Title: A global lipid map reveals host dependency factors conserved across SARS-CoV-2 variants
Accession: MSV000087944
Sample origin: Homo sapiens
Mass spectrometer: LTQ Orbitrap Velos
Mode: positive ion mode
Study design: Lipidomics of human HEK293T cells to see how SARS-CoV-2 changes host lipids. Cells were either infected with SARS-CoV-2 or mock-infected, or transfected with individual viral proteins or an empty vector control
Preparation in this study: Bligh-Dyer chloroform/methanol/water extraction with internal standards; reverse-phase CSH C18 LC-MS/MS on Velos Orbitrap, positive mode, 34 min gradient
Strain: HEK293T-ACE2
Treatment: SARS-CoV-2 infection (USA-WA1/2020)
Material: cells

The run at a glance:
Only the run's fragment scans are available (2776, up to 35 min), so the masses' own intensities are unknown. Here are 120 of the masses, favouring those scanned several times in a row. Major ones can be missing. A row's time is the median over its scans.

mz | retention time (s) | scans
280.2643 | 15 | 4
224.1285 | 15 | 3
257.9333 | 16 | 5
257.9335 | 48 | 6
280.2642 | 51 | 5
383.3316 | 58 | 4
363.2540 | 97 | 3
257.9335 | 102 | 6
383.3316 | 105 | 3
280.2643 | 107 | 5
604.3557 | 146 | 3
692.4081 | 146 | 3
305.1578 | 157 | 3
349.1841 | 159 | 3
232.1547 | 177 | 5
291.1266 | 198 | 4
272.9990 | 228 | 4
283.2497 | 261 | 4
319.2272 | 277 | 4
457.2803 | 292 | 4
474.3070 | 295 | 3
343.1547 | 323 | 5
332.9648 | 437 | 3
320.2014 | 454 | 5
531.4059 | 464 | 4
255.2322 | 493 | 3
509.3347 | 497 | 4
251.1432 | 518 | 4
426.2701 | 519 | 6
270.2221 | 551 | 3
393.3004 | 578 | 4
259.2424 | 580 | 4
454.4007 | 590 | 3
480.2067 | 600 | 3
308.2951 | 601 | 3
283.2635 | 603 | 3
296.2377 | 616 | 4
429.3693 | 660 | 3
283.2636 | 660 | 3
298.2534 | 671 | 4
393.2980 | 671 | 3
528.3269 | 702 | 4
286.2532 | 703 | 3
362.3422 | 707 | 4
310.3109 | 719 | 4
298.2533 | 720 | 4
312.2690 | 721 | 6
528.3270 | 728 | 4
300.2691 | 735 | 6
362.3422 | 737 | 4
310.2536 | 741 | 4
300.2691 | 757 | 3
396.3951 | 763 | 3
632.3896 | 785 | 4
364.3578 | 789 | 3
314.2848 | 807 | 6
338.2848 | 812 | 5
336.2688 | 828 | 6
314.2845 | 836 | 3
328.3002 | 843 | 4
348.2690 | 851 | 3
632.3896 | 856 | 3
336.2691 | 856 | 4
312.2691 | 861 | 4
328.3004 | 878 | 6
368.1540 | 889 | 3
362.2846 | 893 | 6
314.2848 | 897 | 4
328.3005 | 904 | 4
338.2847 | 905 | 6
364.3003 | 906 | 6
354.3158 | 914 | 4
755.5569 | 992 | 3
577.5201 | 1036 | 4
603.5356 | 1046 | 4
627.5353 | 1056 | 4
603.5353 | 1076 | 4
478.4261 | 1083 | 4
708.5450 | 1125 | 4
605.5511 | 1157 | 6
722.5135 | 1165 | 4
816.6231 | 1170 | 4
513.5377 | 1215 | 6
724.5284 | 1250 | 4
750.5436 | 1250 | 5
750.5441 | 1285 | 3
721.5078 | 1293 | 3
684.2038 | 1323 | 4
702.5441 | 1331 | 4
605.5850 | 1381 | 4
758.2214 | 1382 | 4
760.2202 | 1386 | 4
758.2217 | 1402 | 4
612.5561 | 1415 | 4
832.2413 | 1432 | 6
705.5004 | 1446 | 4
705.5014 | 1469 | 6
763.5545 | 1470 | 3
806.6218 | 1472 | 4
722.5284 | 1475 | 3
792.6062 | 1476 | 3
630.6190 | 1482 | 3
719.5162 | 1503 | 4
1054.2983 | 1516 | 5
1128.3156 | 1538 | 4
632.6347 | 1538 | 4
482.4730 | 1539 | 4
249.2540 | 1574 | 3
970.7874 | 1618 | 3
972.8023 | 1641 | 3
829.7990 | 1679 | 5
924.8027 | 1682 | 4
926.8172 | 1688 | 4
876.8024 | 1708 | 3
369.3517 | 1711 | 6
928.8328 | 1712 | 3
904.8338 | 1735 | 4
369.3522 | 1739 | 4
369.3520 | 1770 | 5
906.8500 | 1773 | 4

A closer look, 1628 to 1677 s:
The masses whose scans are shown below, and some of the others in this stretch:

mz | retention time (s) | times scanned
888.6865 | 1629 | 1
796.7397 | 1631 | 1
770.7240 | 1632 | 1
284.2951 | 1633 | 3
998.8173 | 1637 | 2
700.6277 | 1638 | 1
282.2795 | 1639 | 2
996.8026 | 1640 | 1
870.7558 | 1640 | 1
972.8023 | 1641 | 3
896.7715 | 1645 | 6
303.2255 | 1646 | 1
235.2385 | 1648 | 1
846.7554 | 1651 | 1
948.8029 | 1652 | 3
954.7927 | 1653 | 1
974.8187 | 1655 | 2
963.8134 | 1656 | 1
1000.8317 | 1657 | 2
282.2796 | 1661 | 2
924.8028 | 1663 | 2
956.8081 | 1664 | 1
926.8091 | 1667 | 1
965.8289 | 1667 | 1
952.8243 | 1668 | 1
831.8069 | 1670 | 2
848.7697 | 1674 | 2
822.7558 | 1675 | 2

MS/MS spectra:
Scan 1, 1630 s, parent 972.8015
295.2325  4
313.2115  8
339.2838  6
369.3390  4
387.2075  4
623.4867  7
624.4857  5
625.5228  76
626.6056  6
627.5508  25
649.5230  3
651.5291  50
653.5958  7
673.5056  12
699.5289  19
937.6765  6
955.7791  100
Composition C63H106NO6+; not identified further.
Annotated peaks:
955.7791: C63H103O6+ (loss of NH3)
627.5508: C45H71O+
625.5228: C44H67NO+•

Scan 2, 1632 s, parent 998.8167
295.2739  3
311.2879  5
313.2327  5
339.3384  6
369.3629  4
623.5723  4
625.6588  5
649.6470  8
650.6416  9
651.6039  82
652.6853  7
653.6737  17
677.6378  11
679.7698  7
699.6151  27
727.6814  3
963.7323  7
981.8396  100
Best ion formula, uncertain: C65H108NO6+. This scan alone may not settle the call.

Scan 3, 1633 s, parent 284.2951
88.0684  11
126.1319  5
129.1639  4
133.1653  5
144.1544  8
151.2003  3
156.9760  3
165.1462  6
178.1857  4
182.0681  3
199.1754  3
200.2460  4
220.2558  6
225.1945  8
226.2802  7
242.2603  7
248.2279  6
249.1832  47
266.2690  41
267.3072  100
Best ion formula, uncertain: C18H38NO+. Much of the strong signal is not assigned to this ion.

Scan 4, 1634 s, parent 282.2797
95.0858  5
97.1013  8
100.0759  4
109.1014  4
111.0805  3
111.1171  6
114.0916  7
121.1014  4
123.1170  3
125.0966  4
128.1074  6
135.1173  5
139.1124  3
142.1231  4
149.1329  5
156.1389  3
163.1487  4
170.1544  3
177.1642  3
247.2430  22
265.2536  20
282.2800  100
Lipid FA 18:1 amide (C18H35NO, [M+H]+), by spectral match.
Annotated peaks:
282.2800: C18H36NO+ (precursor)
265.2536: C18H33O+ (loss of NH3)
247.2430: C18H31+ (loss of H2O + NH3)
170.1544: C10H20NO+ (loss of C8H16)
156.1389: C9H18NO+ (loss of C9H18)
149.1329: C11H17+
142.1231: C8H16NO+ (loss of C10H20)
139.1124: C9H15O+ (loss of C9H21N)
135.1173: C10H15+
128.1074: C7H14NO+ (loss of C11H22)
125.0966: C8H13O+ (loss of C10H23N)
123.1170: C9H15+ (loss of C9H21NO)
121.1014: C9H13+
114.0916: C6H12NO+ (loss of C12H24)
111.1171: C8H15+ (loss of C10H21NO)
111.0805: C7H11O+ (loss of C11H25N)
109.1014: C8H13+ (loss of C10H23NO)
100.0759: C5H10NO+ (loss of C13H26)
97.1013: C7H13+ (loss of C11H23NO)
95.0858: C7H11+ (loss of C11H25NO)

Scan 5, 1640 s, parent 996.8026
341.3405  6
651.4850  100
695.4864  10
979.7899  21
Best ion formula, uncertain: C65H106NO6+. Class: Glycerolipids.
Annotated peaks:
651.4850: C41H65NO5+•

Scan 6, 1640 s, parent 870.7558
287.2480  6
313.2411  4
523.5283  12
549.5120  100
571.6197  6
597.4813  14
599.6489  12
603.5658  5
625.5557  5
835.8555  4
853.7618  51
Best ion formula, uncertain: C55H100NO6+.
Annotated peaks:
625.5557: C42H73O3+
599.6489: C43H83+
571.6197: C41H79+

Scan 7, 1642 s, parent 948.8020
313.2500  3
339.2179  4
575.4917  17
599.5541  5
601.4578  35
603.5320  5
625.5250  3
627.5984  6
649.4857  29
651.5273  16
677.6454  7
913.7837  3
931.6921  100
Best ion formula, uncertain: C61H106NO6+. Much of the strong signal is not assigned to this ion.

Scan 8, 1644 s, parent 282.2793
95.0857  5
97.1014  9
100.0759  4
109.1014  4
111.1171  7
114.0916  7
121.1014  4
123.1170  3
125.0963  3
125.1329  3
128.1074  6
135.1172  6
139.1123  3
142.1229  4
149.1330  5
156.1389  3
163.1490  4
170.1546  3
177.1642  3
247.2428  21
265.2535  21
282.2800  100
[M+H]+ of FA 18:1 amide, C18H35NO; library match, given at the level the spectrum supports. Double-bond position and branching are not determined.
Annotated peaks:
282.2800: C18H36NO+ (precursor)
265.2535: C18H33O+ (loss of NH3)
247.2428: C18H31+ (loss of H2O + NH3)
170.1546: C10H20NO+ (loss of C8H16)
156.1389: C9H18NO+ (loss of C9H18)
149.1330: C11H17+
142.1229: C8H16NO+ (loss of C10H20)
139.1123: C9H15O+ (loss of C9H21N)
135.1172: C10H15+
128.1074: C7H14NO+ (loss of C11H22)
125.1329: C9H17+ (loss of C9H19NO)
125.0963: C8H13O+ (loss of C10H23N)
123.1170: C9H15+ (loss of C9H21NO)
121.1014: C9H13+
114.0916: C6H12NO+ (loss of C12H24)
111.1171: C8H15+ (loss of C10H21NO)
109.1014: C8H13+ (loss of C10H23NO)
100.0759: C5H10NO+ (loss of C13H26)
97.1014: C7H13+ (loss of C11H23NO)
95.0857: C7H11+ (loss of C11H25NO)

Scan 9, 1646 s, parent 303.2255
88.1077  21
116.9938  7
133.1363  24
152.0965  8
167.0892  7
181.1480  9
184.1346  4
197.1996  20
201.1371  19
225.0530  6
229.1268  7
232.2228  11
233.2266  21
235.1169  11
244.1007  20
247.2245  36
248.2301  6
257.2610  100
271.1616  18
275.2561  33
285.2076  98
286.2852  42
Best ion formula, uncertain: C13H32N2NaO4+. This ion alone may not settle the call. Much of the strong signal is not assigned to this ion.

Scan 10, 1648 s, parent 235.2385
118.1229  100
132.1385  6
Best ion formula, uncertain: C12H31N2O2+. This scan alone may not settle the call.
Annotated peaks:
132.1385: C7H18NO+ (loss of C5H13NO)
118.1229: C6H16NO+ (loss of C6H15NO)

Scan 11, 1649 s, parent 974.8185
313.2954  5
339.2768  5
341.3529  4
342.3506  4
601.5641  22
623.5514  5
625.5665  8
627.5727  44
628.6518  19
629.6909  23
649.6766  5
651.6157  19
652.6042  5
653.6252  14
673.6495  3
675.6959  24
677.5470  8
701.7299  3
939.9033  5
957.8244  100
Composition C63H108NO6+; not identified further.

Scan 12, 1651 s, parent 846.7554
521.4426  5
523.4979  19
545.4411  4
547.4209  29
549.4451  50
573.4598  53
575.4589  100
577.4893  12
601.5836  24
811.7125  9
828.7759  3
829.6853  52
Best ion formula, uncertain: C53H100NO6+.

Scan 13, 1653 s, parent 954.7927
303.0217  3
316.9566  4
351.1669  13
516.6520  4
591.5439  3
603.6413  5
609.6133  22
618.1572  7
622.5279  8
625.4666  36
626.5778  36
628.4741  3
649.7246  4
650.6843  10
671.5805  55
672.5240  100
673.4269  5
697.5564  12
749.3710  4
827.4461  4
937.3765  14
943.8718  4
Best ion formula, uncertain: C63H104NO5+. This ion alone may not settle the call.

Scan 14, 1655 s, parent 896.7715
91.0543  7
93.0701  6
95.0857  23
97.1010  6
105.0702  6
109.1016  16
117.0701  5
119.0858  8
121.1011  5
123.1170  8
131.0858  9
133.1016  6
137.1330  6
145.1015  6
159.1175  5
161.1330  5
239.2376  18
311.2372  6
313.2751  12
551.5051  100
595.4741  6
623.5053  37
[M+NH4]+ of TG 54:6, C57H98O6 (rule-based lipid annotation).
Annotated peaks:
623.5053: C41H67O4+
595.4741: C39H63O4+
551.5051: C35H67O4+
313.2751: C19H37O3+
311.2372: C22H31O+
239.2376: C16H31O+
161.1330: C12H17+
159.1175: C12H15+
145.1015: C11H13+
137.1330: C10H17+
133.1016: C10H13+
131.0858: C10H11+
123.1170: C9H15+
121.1011: C9H13+
119.0858: C9H11+
117.0701: C9H9+
109.1016: C8H13+
105.0702: C8H9+
97.1010: C7H13+
95.0857: C7H11+
93.0701: C7H9+
91.0543: C7H7+

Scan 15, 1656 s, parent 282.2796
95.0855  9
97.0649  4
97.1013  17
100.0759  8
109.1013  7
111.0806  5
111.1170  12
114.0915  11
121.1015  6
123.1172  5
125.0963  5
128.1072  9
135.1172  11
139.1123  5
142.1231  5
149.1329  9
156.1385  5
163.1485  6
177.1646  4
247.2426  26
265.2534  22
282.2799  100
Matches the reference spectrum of FA 18:1 amide: C18H35NO, ion [M+H]+. The chain is known only by its carbons and double bonds.
Annotated peaks:
282.2799: C18H36NO+ (precursor)
265.2534: C18H33O+ (loss of NH3)
247.2426: C18H31+ (loss of H2O + NH3)
156.1385: C9H18NO+ (loss of C9H18)
149.1329: C11H17+
142.1231: C8H16NO+ (loss of C10H20)
139.1123: C9H15O+ (loss of C9H21N)
135.1172: C10H15+
128.1072: C7H14NO+ (loss of C11H22)
125.0963: C8H13O+ (loss of C10H23N)
123.1172: C9H15+ (loss of C9H21NO)
121.1015: C9H13+
114.0915: C6H12NO+ (loss of C12H24)
111.1170: C8H15+ (loss of C10H21NO)
111.0806: C7H11O+ (loss of C11H25N)
109.1013: C8H13+ (loss of C10H23NO)
100.0759: C5H10NO+ (loss of C13H26)
97.1013: C7H13+ (loss of C11H23NO)
97.0649: C6H9O+ (loss of C12H27N)
95.0855: C7H11+ (loss of C11H25NO)

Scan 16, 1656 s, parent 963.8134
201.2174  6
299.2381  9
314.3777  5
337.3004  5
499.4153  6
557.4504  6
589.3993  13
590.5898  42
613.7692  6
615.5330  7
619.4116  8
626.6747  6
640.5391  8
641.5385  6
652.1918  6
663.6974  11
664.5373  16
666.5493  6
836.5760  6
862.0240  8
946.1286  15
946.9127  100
Best ion formula, uncertain: C61H107N2O6+. This ion alone may not settle the call. Much of the strong signal is not assigned to this ion.

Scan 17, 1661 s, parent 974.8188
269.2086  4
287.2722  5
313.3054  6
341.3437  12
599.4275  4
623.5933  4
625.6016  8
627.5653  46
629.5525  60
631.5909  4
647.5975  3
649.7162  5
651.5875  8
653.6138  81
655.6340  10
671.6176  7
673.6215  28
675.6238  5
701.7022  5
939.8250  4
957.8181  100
Composition C63H108NO6+; not identified further.
Annotated peaks:
957.8181: C63H107NO5+•
653.6138: C44H79NO2+•
651.5875: C48H75+
629.5525: C41H73O4+

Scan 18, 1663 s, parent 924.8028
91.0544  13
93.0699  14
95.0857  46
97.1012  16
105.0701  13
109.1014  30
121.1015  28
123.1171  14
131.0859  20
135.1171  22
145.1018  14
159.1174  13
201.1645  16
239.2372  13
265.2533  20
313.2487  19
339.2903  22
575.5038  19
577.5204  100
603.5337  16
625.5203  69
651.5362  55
Level 3: TG 56:6 | C59H102O6 | [M+NH4]+. Only the total of carbons and double bonds is known.
Annotated peaks:
651.5362: C43H71O4+
625.5203: C41H69O4+
577.5204: C37H69O4+
575.5038: C37H67O4+
339.2903: C21H39O3+
265.2533: C18H33O+
239.2372: C16H31O+
201.1645: C15H21+
159.1174: C12H15+
145.1018: C11H13+
135.1171: C10H15+
131.0859: C10H11+
123.1171: C9H15+
121.1015: C9H13+
109.1014: C8H13+
105.0701: C8H9+
97.1012: C7H13+
95.0857: C7H11+
93.0699: C7H9+
91.0544: C7H7+

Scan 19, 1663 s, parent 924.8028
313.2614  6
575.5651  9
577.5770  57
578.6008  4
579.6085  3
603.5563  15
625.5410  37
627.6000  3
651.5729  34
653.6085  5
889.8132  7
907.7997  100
Composition C59H106NO6+; not identified further.
Annotated peaks:
907.7997: C59H105NO5+•
653.6085: C41H81O5+
651.5729: C44H75O3+
625.5410: C38H73O6+
603.5563: C36H75O6+

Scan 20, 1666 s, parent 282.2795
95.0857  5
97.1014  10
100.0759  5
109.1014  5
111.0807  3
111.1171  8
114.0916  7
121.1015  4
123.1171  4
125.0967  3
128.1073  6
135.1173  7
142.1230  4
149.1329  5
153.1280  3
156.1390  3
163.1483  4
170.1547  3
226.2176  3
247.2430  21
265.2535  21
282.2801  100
C18H35NO, seen as [M+H]+: FA 18:1 amide.
Annotated peaks:
282.2801: C18H36NO+ (precursor)
265.2535: C18H33O+ (loss of NH3)
247.2430: C18H31+ (loss of H2O + NH3)
226.2176: C14H28NO+ (loss of C4H8)
170.1547: C10H20NO+ (loss of C8H16)
156.1390: C9H18NO+ (loss of C9H18)
153.1280: C10H17O+ (loss of C8H19N)
149.1329: C11H17+
142.1230: C8H16NO+ (loss of C10H20)
135.1173: C10H15+
128.1073: C7H14NO+ (loss of C11H22)
125.0967: C8H13O+ (loss of C10H23N)
123.1171: C9H15+ (loss of C9H21NO)
121.1015: C9H13+
114.0916: C6H12NO+ (loss of C12H24)
111.1171: C8H15+ (loss of C10H21NO)
111.0807: C7H11O+ (loss of C11H25N)
109.1014: C8H13+ (loss of C10H23NO)
100.0759: C5H10NO+ (loss of C13H26)
97.1014: C7H13+ (loss of C11H23NO)
95.0857: C7H11+ (loss of C11H25NO)

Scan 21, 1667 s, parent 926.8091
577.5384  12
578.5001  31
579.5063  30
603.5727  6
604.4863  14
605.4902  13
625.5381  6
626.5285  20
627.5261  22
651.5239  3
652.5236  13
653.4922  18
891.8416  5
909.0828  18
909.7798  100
Best ion formula, uncertain: C59H106NO6+. The selected precursor is its M+2 isotope peak.

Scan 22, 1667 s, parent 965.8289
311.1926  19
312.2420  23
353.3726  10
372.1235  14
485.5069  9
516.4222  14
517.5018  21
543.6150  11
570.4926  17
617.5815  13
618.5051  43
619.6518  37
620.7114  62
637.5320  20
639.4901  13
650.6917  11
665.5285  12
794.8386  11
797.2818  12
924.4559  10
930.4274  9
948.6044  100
Best ion formula, uncertain: C61H109N2O6+. This ion alone may not settle the call.

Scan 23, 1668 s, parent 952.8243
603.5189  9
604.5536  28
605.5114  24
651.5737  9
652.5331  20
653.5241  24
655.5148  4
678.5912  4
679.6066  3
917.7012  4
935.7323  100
Best ion formula, uncertain: C61H108NO6+. The selected precursor is its M+2 isotope peak.

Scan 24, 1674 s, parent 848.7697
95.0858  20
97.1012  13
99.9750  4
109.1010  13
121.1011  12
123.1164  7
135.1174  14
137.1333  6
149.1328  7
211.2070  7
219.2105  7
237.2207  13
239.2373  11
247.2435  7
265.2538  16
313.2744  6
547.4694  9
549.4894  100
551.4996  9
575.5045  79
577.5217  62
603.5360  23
triacylglycerol; TG 50:2; C53H98O6; [M+NH4]+. Only the total of carbons and double bonds is known.
Annotated peaks:
603.5360: C39H71O4+
577.5217: C37H69O4+
575.5045: C37H67O4+
549.4894: C35H65O4+
313.2744: C19H37O3+
265.2538: C18H33O+
239.2373: C16H31O+
219.2105: C16H27+
211.2070: C14H27O+
149.1328: C11H17+
137.1333: C10H17+
135.1174: C10H15+
123.1164: C9H15+
121.1011: C9H13+
109.1010: C8H13+
97.1012: C7H13+
95.0858: C7H11+

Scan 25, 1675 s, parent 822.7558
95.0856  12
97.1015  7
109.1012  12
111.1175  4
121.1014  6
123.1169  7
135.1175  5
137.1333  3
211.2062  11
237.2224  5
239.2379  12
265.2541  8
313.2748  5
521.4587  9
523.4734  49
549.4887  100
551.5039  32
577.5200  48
Level 3: TG 48:1 | C51H96O6 | [M+NH4]+.
Annotated peaks:
577.5200: C37H69O4+
551.5039: C35H67O4+
549.4887: C35H65O4+
523.4734: C33H63O4+
521.4587: C33H61O4+
313.2748: C19H37O3+
265.2541: C18H33O+
239.2379: C16H31O+
237.2224: C16H29O+
211.2062: C14H27O+
135.1175: C10H15+
123.1169: C9H15+
121.1014: C9H13+
109.1012: C8H13+
97.1015: C7H13+
95.0856: C7H11+

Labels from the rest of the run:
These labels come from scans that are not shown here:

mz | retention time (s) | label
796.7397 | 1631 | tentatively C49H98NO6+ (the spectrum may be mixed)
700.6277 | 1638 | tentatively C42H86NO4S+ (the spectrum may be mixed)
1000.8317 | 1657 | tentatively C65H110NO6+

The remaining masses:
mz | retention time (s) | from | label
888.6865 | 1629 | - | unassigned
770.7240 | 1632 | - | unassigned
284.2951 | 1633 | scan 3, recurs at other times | tentatively C18H38NO+ (the spectrum may be mixed) (perhaps background, or a peak's tail)
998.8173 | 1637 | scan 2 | tentatively C65H108NO6+
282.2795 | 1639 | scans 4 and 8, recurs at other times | putatively FA 18:1 amide, C18H35NO [M+H]+, usually a lab contaminant (perhaps background, or a peak's tail)
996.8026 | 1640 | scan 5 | tentatively C65H106NO6+
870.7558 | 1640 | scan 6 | tentatively C55H100NO6+
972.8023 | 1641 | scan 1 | C63H106NO6+
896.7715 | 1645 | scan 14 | TG 54:6, C57H98O6 [M+NH4]+
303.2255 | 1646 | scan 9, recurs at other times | tentatively C13H32N2NaO4+ (the spectrum may be mixed) (perhaps background, or a peak's tail)
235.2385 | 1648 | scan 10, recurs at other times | tentatively C12H31N2O2+ (perhaps background, or a peak's tail)
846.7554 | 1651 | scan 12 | tentatively C53H100NO6+
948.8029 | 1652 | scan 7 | tentatively C61H106NO6+ (the spectrum may be mixed)
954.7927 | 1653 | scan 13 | tentatively C63H104NO5+
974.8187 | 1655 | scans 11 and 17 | probably C63H108NO6+
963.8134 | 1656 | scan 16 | tentatively C61H107N2O6+ (the spectrum may be mixed)
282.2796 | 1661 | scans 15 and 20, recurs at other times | putatively FA 18:1 amide, C18H35NO [M+H]+, usually a lab contaminant (perhaps background, or a peak's tail)
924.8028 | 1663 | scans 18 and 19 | TG 56:6, C59H102O6 [M+NH4]+
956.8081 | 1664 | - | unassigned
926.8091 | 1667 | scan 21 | perhaps an isotope peak of C59H106NO6+
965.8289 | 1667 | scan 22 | tentatively C61H109N2O6+
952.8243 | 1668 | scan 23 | perhaps an isotope peak of C61H108NO6+
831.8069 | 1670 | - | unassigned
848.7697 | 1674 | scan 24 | TG 50:2, C53H98O6 [M+NH4]+
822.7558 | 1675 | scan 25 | TG 48:1, C51H96O6 [M+NH4]+